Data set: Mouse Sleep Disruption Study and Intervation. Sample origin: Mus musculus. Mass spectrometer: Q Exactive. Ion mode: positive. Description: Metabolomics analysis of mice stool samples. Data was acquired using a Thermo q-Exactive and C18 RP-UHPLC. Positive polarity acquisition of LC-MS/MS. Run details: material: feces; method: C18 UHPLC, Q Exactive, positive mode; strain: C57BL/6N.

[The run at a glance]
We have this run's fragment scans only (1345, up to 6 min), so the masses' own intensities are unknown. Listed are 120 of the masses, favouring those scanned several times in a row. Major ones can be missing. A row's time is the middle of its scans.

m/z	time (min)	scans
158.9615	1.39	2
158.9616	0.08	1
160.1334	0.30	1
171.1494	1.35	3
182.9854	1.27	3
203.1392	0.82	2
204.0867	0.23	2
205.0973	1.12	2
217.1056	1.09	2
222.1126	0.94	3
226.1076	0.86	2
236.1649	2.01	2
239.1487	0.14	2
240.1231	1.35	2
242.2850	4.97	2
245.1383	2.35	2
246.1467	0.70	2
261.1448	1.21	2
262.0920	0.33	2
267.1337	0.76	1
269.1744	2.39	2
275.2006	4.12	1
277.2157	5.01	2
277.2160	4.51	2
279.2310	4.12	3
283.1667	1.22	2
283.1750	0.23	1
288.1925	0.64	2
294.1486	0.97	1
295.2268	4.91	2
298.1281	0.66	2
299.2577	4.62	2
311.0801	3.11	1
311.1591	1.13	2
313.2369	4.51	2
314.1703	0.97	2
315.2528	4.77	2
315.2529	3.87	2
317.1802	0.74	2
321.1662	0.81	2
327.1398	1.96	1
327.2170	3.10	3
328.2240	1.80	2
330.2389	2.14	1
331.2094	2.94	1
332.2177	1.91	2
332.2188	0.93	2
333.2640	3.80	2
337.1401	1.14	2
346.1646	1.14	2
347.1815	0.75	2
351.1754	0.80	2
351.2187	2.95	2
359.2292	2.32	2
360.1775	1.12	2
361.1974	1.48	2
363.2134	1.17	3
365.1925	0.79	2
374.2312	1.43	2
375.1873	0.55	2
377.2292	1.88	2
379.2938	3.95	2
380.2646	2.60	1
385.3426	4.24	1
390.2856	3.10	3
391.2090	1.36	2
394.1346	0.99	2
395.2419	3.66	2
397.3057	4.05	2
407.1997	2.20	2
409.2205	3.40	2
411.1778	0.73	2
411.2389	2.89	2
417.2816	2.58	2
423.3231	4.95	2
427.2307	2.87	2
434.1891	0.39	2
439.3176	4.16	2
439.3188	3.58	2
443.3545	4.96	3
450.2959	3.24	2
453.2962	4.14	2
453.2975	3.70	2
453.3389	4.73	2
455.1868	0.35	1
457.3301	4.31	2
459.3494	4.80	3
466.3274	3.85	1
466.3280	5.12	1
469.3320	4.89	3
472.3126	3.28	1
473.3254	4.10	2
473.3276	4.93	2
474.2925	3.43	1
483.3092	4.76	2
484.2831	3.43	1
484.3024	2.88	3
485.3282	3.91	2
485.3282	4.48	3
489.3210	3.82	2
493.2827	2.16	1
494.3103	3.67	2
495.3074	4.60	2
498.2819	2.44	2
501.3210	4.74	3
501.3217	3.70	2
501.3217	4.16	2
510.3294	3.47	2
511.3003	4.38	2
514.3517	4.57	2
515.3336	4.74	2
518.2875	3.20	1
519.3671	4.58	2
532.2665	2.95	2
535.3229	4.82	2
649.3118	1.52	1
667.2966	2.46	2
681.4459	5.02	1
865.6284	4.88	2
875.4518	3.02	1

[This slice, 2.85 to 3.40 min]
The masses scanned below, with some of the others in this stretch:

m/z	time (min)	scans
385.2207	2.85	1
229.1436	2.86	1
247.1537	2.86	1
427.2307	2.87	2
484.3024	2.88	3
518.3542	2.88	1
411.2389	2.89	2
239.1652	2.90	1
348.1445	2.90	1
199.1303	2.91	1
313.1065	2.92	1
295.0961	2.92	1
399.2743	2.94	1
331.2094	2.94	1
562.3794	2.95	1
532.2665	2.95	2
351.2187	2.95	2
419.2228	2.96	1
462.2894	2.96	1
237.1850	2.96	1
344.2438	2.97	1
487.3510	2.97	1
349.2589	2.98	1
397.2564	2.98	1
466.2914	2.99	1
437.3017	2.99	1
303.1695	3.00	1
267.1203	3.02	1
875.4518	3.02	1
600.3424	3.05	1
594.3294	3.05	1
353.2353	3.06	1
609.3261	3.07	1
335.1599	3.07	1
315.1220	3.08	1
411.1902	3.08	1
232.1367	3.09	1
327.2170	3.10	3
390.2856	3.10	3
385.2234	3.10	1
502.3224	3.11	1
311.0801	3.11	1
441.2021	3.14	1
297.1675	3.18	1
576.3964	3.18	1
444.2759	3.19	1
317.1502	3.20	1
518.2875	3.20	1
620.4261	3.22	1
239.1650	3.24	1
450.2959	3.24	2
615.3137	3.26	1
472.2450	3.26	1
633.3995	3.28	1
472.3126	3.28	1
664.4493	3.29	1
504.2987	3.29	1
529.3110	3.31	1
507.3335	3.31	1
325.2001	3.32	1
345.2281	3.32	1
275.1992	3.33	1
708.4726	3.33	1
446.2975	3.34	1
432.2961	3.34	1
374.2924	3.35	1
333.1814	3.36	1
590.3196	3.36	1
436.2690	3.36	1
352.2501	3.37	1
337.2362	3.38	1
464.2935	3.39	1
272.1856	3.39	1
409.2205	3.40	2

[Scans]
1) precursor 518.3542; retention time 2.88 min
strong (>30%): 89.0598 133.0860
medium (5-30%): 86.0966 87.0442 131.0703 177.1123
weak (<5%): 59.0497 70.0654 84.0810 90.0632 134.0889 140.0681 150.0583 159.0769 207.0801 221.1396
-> C23H52NO11+; most likely C23H48O11 as [M+NH4]+. No structure assigned. Confidence 0.94. Likely class: Organooxygen compounds.
Annotated peaks:
87.0442: C4H7O2+
89.0598: C4H9O2+
131.0703: C6H11O3+
133.0860: C6H13O3+
177.1123: C8H17O4+
207.0801: C15H11O+

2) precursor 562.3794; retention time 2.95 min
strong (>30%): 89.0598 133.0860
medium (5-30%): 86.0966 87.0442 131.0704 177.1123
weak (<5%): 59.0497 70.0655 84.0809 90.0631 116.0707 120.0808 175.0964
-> Fragments with one fitting formula: 89.0598 C4H9O2+, 87.0442 C4H7O2+, 86.0966 C5H12N+. Often a marker: 89.0598 (polyethylene glycol unit); isomers are possible.

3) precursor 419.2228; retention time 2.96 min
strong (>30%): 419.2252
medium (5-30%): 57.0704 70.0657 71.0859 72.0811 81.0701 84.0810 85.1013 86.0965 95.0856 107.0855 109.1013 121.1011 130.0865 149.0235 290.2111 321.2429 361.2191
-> Fragments with one fitting formula: 109.1013 C8H13+, 107.0855 C8H11+, 95.0856 C7H11+, 86.0965 C5H12N+, 85.1013 C6H13+, 84.0810 C5H10N+, 81.0701 C6H9+, 72.0811 C4H10N+, 71.0859 C5H11+, 70.0657 C4H8N+, 57.0704 C4H9+. Often a marker: 86.0965 (leucine or isoleucine immonium), 84.0810 (lysine or pipecolate immonium), 70.0657 (proline immonium); isomers are possible.

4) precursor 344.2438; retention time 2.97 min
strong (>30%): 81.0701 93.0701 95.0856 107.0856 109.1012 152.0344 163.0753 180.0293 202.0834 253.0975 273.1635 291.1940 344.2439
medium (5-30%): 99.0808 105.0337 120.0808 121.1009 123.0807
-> Tentative composition C18H34NO5+. A better scan would help confirm this. Confidence 0.90.
Annotated peaks:
81.0701: C6H9+
93.0701: C7H9+
95.0856: C7H11+
99.0808: C6H11O+
105.0337: C7H5O+
107.0856: C8H11+
109.1012: C8H13+
120.0808: C8H10N+
123.0807: C8H11O+
152.0344: C7H6NO3+
163.0753: C10H11O2+
291.1940: C18H27O3+ (loss of 2 H2O + NH3)
344.2439: precursor

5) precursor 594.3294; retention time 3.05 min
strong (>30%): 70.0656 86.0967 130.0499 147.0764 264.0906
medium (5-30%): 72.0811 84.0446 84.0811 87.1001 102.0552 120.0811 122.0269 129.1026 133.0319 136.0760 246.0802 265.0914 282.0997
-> Fragments with one fitting formula: 147.0764 C5H11N2O3+, 136.0760 C8H10NO+, 130.0499 C5H8NO3+, 129.1026 C6H13N2O+, 120.0811 C8H10N+, 102.0552 C4H8NO2+, 86.0967 C5H12N+, 84.0811 C5H10N+, 84.0446 C4H6NO+, 72.0811 C4H10N+, 70.0656 C4H8N+. Often a marker: 120.0811 (phenylalanine immonium), 86.0967 (leucine or isoleucine immonium), 84.0446 (glutamate or glutamine fragment); isomers are possible.

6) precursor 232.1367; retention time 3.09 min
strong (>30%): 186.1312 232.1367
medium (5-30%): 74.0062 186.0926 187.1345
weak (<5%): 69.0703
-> C11H22NO2S+; most likely C11H21NO2S as [M+H]+. No structure assigned. Confidence 0.97. Likely class: Carboxylic acids and derivatives.
Candidates for C11H21NO2S [M+H]+, with the chance of each:
2-heptyl-1,3-thiazolidine-4-carboxylic acid, CCCCCCCC1NC(C(=O)O)CS1: 35%
2-hexyl-1,3-thiazinane-4-carboxylic acid, CCCCCCC1NC(C(=O)O)CCS1: 3%
something else: 62%
Annotated peaks:
74.0062: C2H4NS+ (loss of C9H18O2)
186.1312: C10H20NS+ (loss of CH2O2)
232.1367: precursor

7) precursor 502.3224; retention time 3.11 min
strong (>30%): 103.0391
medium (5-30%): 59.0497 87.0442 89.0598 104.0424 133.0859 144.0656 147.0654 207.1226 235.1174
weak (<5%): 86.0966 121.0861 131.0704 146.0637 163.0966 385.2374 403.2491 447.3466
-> C22H48NO11+; most likely C22H44O11 as [M+NH4]+. No structure assigned. Confidence 0.95.
Candidates for C22H44O11 [M+NH4]+, with the chance of each:
CC(C)(C)OC(=O)COCCOCCOCCOCCOCCOCCOCCOCCO: 34%
COCCOCCOCCOCCOCCOCCOCCOCCOCC(=O)OC(C)C (in silico): 6%
something else: 60%
Annotated peaks:
59.0497: C3H7O+
87.0442: C4H7O2+
89.0598: C4H9O2+
103.0391: C4H7O3+
131.0704: C6H11O3+
133.0859: C6H13O3+
147.0654: C6H11O4+
207.1226: C9H19O5+
235.1174: C10H19O6+

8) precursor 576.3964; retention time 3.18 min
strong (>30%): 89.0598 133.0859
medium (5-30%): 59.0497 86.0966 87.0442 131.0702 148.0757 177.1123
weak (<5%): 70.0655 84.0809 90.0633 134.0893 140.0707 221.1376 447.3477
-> C26H58NO12+; most likely C26H54O12 as [M+NH4]+. No structure assigned. Confidence 0.82. Likely class: Organooxygen compounds.
Candidates for C26H54O12 [M+NH4]+, with the chance of each:
CCCCOCCOCCOCCOCCOCCOCCOCCOCCOCCOCCOCCO: 20%
CC(C)(C)OCCOCCOCCOCCOCCOCCOCCOCCOCCOCCOCCO (in silico): 4%
something else: 76%
Annotated peaks:
59.0497: C3H7O+
87.0442: C4H7O2+
89.0598: C4H9O2+
131.0702: C6H11O3+
133.0859: C6H13O3+
177.1123: C8H17O4+

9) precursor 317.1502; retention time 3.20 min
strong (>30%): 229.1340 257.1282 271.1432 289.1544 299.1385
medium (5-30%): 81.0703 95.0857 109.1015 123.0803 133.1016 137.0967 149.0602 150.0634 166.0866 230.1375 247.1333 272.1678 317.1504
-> C17H21N2O4+; most likely C17H20N2O4 as [M+H]+. No structure assigned. Confidence 0.77.
Annotated peaks:
81.0703: C6H9+
95.0857: C7H11+
109.1015: C8H13+
123.0803: C8H11O+ (loss of C9H10N2O3)
133.1016: C10H13+ (loss of C7H8N2O4)
137.0967: C9H13O+ (loss of C8H8N2O3)
149.0602: C9H9O2+ (loss of C8H12N2O2)
166.0866: C9H12NO2+ (loss of C8H9NO2)
229.1340: C14H17N2O+ (loss of C3H4O3)
247.1333: C15H19O3+ (loss of C2H2N2O)
257.1282: C15H17N2O2+ (loss of C2H4O2)
271.1432: C16H19N2O2+ (loss of CH2O2)
289.1544: C16H21N2O3+ (loss of CO)
299.1385: C17H19N2O3+ (loss of H2O)
317.1504: precursor

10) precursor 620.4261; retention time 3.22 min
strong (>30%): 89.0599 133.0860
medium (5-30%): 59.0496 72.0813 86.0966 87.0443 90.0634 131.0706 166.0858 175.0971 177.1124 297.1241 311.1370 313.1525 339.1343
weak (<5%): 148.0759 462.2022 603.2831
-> Tentative composition C28H62NO13+. Confidence 0.51.
Annotated peaks:
59.0496: C3H7O+
72.0813: C4H10N+
86.0966: C5H12N+
87.0443: C4H7O2+
89.0599: C4H9O2+
131.0706: C6H11O3+
133.0860: C6H13O3+
148.0759: C9H10NO+
166.0858: C9H12NO2+
175.0971: C8H15O4+
177.1124: C8H17O4+

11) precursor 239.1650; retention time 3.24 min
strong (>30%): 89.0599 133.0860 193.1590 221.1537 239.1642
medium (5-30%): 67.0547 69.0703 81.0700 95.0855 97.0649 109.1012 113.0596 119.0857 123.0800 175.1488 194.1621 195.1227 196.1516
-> Composition C14H23O3+; not identified further. Confidence 1.00.
Annotated peaks:
67.0547: C5H7+ (loss of C9H16O3)
69.0703: C5H9+ (loss of C9H14O3)
81.0700: C6H9+ (loss of C8H14O3)
95.0855: C7H11+ (loss of C7H12O3)
97.0649: C6H9O+ (loss of C8H14O2)
109.1012: C8H13+ (loss of C6H10O3)
113.0596: C6H9O2+ (loss of C8H14O)
119.0857: C9H11+ (loss of C5H12O3)
123.0800: C8H11O+ (loss of C6H12O2)
175.1488: C13H19+ (loss of CH2O2 + H2O)
193.1590: C13H21O+ (loss of CH2O2)
221.1537: C14H21O2+ (loss of H2O)
239.1642: precursor

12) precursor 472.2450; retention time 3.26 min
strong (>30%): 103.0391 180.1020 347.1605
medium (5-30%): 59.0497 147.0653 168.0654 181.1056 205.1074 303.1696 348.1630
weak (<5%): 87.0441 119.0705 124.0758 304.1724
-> Tentative composition C25H34N3O6+. The call may need more than this one scan. Confidence 0.63.
Candidates for C25H33N3O6 [M+H]+, with the chance of each:
O=C(C=Cc1ccc(O)c(O)c1)NCCCCNCCCNC(=O)CCc1ccc(O)c(O)c1: 10%
NCCCCN(CCCNC(=O)CCc1ccc(O)c(O)c1)C(=O)C=Cc1ccc(O)c(O)c1 (in silico): 3%
something else: 87%
Annotated peaks:
59.0497: C3H7O+
87.0441: C4H7O2+
103.0391: C4H7O3+
119.0705: C5H11O3+
124.0758: C7H10NO+
147.0653: C6H11O4+
168.0654: C8H10NO3+
180.1020: C10H14NO2+
205.1074: C9H17O5+
303.1696: C17H23N2O3+ (loss of C8H11NO3)
347.1605: C18H23N2O5+ (loss of C7H11NO)

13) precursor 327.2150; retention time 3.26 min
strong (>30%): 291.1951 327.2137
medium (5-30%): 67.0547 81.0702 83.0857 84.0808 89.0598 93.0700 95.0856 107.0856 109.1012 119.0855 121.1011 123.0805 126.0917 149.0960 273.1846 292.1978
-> Losses from the precursor: 2 H2O to 291.1951, 3 H2O to 273.1846. Fragments with one fitting formula: 126.0917 C7H12NO+, 119.0855 C9H11+, 109.1012 C8H13+, 107.0856 C8H11+, 95.0856 C7H11+, 93.0700 C7H9+, 89.0598 C4H9O2+, 84.0808 C5H10N+, 83.0857 C6H11+, 81.0702 C6H9+, 67.0547 C5H7+. Often a marker: 89.0598 (polyethylene glycol unit), 84.0808 (lysine or pipecolate immonium); isomers are possible.

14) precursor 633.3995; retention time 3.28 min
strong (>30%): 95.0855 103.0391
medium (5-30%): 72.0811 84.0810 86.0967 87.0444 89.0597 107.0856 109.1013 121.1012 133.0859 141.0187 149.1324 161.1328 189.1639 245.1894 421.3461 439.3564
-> Fragments with one fitting formula: 161.1328 C12H17+, 149.1324 C11H17+, 109.1013 C8H13+, 107.0856 C8H11+, 103.0391 C4H7O3+, 95.0855 C7H11+, 89.0597 C4H9O2+, 87.0444 C4H7O2+, 86.0967 C5H12N+, 84.0810 C5H10N+, 72.0811 C4H10N+. Often a marker: 89.0597 (polyethylene glycol unit), 86.0967 (leucine or isoleucine immonium), 84.0810 (lysine or pipecolate immonium); isomers are possible.

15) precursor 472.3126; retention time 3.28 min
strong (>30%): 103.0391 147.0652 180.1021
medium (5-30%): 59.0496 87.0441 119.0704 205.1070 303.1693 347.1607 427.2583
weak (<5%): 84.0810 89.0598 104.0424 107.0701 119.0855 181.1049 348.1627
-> Tentative composition C21H46NO10+. Confidence 0.82. Likely class: Carboxylic acids and derivatives.
Annotated peaks:
59.0496: C3H7O+
87.0441: C4H7O2+
103.0391: C4H7O3+
107.0701: C4H11O3+
119.0704: C5H11O3+
147.0652: C6H11O4+
180.1021: C10H14NO2+
205.1070: C9H17O5+

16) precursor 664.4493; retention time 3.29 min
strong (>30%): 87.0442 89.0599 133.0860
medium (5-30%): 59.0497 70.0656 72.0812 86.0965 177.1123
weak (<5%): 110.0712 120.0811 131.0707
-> Fragments with one fitting formula: 89.0599 C4H9O2+, 87.0442 C4H7O2+, 86.0965 C5H12N+, 72.0812 C4H10N+, 70.0656 C4H8N+, 59.0497 C3H7O+. Often a marker: 89.0599 (polyethylene glycol unit), 86.0965 (leucine or isoleucine immonium); isomers are possible.

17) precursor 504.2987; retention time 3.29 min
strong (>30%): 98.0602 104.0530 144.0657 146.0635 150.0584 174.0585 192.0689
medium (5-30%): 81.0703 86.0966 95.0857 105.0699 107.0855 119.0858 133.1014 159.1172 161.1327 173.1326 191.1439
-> C25H46NO7S+; most likely C25H45NO7S as [M+H]+. No structure assigned. Confidence 0.74.
Annotated peaks:
81.0703: C6H9+
86.0966: C5H12N+
95.0857: C7H11+
98.0602: C5H8NO+
104.0530: C4H10NS+
105.0699: C8H9+
107.0855: C8H11+
119.0858: C9H11+
133.1014: C10H13+
144.0657: C6H10NO3+
146.0635: C6H12NOS+
150.0584: C5H12NO2S+
159.1172: C12H15+
161.1327: C12H17+
173.1326: C13H17+
174.0585: C7H12NO2S+
191.1439: C13H19O+
192.0689: C7H14NO3S+

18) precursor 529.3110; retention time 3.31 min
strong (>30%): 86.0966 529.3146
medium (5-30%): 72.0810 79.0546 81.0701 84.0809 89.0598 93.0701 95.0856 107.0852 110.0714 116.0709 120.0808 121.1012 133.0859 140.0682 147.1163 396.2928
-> Fragments with one fitting formula: 147.1163 C11H15+, 120.0808 C8H10N+, 116.0709 C5H10NO2+, 107.0852 C8H11+, 95.0856 C7H11+, 93.0701 C7H9+, 89.0598 C4H9O2+, 86.0966 C5H12N+, 84.0809 C5H10N+, 81.0701 C6H9+, 79.0546 C6H7+, 72.0810 C4H10N+. Often a marker: 120.0808 (phenylalanine immonium), 89.0598 (polyethylene glycol unit), 86.0966 (leucine or isoleucine immonium); isomers are possible.

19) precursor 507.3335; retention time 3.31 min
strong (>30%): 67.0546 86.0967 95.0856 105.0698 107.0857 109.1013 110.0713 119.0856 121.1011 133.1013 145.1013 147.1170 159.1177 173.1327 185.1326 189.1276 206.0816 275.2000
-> Fragments with one fitting formula: 173.1327 C13H17+, 159.1177 C12H15+, 147.1170 C11H15+, 145.1013 C11H13+, 133.1013 C10H13+, 119.0856 C9H11+, 109.1013 C8H13+, 107.0857 C8H11+, 105.0698 C8H9+, 95.0856 C7H11+, 86.0967 C5H12N+, 67.0546 C5H7+. Often a marker: 86.0967 (leucine or isoleucine immonium); isomers are possible.

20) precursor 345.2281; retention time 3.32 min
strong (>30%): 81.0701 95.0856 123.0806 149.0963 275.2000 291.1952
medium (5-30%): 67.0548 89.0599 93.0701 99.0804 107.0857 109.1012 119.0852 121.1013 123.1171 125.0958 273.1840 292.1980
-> Losses from the precursor: 3 H2O to 291.1952. Fragments with one fitting formula: 123.1171 C9H15+, 119.0852 C9H11+, 109.1012 C8H13+, 107.0857 C8H11+, 95.0856 C7H11+, 93.0701 C7H9+, 89.0599 C4H9O2+, 81.0701 C6H9+, 67.0548 C5H7+. Often a marker: 89.0599 (polyethylene glycol unit); isomers are possible.

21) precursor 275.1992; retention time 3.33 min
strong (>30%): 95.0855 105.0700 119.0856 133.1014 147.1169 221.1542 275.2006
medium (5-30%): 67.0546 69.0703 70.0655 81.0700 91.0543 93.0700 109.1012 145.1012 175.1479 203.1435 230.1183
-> Fragments with one fitting formula: 147.1169 C11H15+, 145.1012 C11H13+, 133.1014 C10H13+, 119.0856 C9H11+, 109.1012 C8H13+, 105.0700 C8H9+, 95.0855 C7H11+, 93.0700 C7H9+, 91.0543 C7H7+, 81.0700 C6H9+, 70.0655 C4H8N+, 69.0703 C5H9+, 67.0546 C5H7+. Often a marker: 91.0543 (benzyl or tropylium), 70.0655 (proline immonium); isomers are possible.

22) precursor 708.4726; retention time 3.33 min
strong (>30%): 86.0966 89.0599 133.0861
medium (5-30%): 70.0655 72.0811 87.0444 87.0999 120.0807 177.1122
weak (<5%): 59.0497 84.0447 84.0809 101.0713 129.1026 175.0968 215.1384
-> Fragments with one fitting formula: 120.0807 C8H10N+, 89.0599 C4H9O2+, 87.0444 C4H7O2+, 86.0966 C5H12N+, 72.0811 C4H10N+, 70.0655 C4H8N+. Often a marker: 89.0599 (polyethylene glycol unit), 86.0966 (leucine or isoleucine immonium); isomers are possible.

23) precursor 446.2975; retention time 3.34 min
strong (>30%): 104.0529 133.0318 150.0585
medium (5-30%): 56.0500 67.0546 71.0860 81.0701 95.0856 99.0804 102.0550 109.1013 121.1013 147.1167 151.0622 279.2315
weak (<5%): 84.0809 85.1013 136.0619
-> Fragments with one fitting formula: 147.1167 C11H15+, 109.1013 C8H13+, 102.0550 C4H8NO2+, 95.0856 C7H11+, 81.0701 C6H9+, 71.0860 C5H11+, 67.0546 C5H7+, 56.0500 C3H6N+.

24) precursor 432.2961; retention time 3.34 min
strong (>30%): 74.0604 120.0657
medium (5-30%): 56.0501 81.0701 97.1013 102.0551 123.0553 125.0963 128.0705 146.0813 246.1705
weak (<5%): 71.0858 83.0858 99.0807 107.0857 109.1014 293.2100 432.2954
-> Candidate ion formulas, none certain: C22H42NO7+ 0.59. Assuming C22H42NO7+: fragments: 246.1705 C12H24NO4+, 146.0813 C6H12NO3+, 128.0705 C6H10NO2+, 125.0963 C8H13O+, 120.0657 C4H10NO3+, 107.0857 C8H11+, 102.0551 C4H8NO2+, 99.0807 C6H11O+, 97.1013 C7H13+, 81.0701 C6H9+, 74.0604 C3H8NO+, 56.0501 C3H6N+.

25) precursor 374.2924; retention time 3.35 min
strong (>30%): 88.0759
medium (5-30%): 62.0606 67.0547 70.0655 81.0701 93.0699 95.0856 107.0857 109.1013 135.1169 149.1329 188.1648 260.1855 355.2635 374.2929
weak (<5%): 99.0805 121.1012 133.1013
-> Fragments with one fitting formula: 149.1329 C11H17+, 135.1169 C10H15+, 109.1013 C8H13+, 107.0857 C8H11+, 95.0856 C7H11+, 93.0699 C7H9+, 88.0759 C4H10NO+, 81.0701 C6H9+, 70.0655 C4H8N+, 67.0547 C5H7+, 62.0606 C2H8NO+. Candidate ion formulas, none certain: C20H40NO5+ 0.30.

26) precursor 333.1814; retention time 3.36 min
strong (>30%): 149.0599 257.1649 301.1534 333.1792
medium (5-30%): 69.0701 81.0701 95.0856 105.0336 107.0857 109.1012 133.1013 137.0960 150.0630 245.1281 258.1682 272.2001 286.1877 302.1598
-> Tentative composition C18H25N2O4+. Confidence 0.59.
Annotated peaks:
69.0701: C5H9+
81.0701: C6H9+
95.0856: C7H11+
105.0336: C7H5O+
107.0857: C8H11+
109.1012: C8H13+
133.1013: C10H13+
137.0960: C9H13O+ (loss of C9H12N2O3)
149.0599: C9H9O2+ (loss of C9H16N2O2)
245.1281: C14H17N2O2+ (loss of C4H8O2)
257.1649: C16H21N2O+ (loss of C2H4O3)
301.1534: C17H21N2O3+ (loss of CH4O)
333.1792: precursor

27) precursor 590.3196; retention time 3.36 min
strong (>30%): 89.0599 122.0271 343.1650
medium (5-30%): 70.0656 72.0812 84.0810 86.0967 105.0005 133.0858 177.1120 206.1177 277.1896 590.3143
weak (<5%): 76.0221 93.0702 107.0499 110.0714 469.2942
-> Tentative composition C34H44N3O6+. A better scan would help confirm this. Confidence 0.73.
Candidates for C34H43N3O6 [M+H]+, with the chance of each:
O=C(CCc1ccc(O)cc1)NCCCCN(CCCNC(=O)CCc1ccc(O)cc1)C(=O)CCc1ccc(O)cc1 (in silico): 12%
something else: 88%
Annotated peaks:
70.0656: C4H8N+
72.0812: C4H10N+
84.0810: C5H10N+
86.0967: C5H12N+
206.1177: C12H16NO2+
343.1650: C19H23N2O4+
469.2942: C29H41O5+ (loss of C5H3N3O)

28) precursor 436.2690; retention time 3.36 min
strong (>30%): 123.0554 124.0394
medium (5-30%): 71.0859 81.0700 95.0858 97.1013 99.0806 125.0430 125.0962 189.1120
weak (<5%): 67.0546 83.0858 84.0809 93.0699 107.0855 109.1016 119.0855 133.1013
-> Fragments with one fitting formula: 97.1013 C7H13+, 95.0858 C7H11+, 81.0700 C6H9+, 71.0859 C5H11+.

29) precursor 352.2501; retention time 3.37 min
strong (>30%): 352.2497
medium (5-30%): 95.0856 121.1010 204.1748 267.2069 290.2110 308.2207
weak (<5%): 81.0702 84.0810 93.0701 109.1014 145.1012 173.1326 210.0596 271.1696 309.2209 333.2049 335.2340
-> Tentative composition C20H34NO4+. Confidence 0.76.
Annotated peaks:
81.0702: C6H9+
84.0810: C5H10N+
93.0701: C7H9+
95.0856: C7H11+
109.1014: C8H13+
145.1012: C11H13+
173.1326: C13H17+ (loss of C7H17NO4)
204.1748: C14H22N+ (loss of C6H12O4)
271.1696: C18H23O2+
290.2110: C18H28NO2+ (loss of C2H6O2)
308.2207: C18H30NO3+ (loss of C2H4O)
352.2497: precursor

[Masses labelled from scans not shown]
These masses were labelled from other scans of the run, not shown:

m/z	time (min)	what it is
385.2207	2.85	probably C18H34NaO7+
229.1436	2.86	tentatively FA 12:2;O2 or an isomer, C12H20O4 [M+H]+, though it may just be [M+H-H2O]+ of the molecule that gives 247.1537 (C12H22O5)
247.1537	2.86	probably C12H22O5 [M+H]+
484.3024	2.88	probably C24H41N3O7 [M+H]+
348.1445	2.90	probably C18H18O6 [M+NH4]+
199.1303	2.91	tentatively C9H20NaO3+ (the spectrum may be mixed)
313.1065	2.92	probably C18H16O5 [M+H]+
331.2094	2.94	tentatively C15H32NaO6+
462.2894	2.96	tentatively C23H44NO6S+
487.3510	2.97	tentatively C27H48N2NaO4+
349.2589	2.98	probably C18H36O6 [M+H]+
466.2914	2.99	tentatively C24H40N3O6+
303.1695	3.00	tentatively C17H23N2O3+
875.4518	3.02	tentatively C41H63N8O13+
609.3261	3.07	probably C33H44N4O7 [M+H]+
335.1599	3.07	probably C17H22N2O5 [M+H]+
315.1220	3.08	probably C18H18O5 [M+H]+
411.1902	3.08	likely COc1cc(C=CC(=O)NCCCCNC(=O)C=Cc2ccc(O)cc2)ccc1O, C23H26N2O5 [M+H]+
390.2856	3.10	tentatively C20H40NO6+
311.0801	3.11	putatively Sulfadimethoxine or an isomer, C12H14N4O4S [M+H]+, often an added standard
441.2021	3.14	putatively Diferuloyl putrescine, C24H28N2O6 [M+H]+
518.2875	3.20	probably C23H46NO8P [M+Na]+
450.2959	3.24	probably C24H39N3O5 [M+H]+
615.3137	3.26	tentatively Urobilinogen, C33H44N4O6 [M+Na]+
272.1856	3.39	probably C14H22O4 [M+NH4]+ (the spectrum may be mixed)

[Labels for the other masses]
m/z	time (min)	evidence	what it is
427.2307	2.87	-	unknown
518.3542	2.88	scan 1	probably C23H48O11 [M+NH4]+
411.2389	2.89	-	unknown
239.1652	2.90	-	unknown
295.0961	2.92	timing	probably [M+H-H2O]+ of the molecule that gives 313.1065 (C18H16O5)
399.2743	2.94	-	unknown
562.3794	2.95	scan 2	unknown
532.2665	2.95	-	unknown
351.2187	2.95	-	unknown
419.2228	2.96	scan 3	unknown
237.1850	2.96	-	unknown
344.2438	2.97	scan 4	tentatively C18H34NO5+
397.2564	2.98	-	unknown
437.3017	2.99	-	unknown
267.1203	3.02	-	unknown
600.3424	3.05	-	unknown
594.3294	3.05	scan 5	unknown
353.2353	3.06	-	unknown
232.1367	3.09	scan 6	probably C11H21NO2S [M+H]+
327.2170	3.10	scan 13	unknown
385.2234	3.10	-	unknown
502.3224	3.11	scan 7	probably C22H44O11 [M+NH4]+
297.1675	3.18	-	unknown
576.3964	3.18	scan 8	probably C26H54O12 [M+NH4]+
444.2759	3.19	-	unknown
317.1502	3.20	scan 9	probably C17H20N2O4 [M+H]+
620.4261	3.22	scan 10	tentatively C28H62NO13+
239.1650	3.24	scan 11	C14H23O3+
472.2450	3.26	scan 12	tentatively C25H34N3O6+
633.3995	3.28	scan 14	unknown
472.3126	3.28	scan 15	tentatively C21H46NO10+
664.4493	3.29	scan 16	unknown
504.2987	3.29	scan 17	probably C25H45NO7S [M+H]+
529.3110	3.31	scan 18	unknown
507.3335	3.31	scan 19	unknown
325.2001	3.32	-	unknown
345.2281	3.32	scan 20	unknown
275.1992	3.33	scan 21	unknown
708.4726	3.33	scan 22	unknown
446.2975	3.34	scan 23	unknown
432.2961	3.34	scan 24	unknown
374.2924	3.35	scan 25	unknown
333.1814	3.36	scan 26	tentatively C18H25N2O4+
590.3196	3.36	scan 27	tentatively C34H44N3O6+
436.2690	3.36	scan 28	unknown
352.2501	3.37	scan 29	tentatively C20H34NO4+
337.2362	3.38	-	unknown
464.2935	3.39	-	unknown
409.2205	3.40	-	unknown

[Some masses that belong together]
- At 2.92 min, 2 masses probably come from one molecule, C18H16O5: 313.1065 [M+H]+ and 295.0961 [M+H-H2O]+.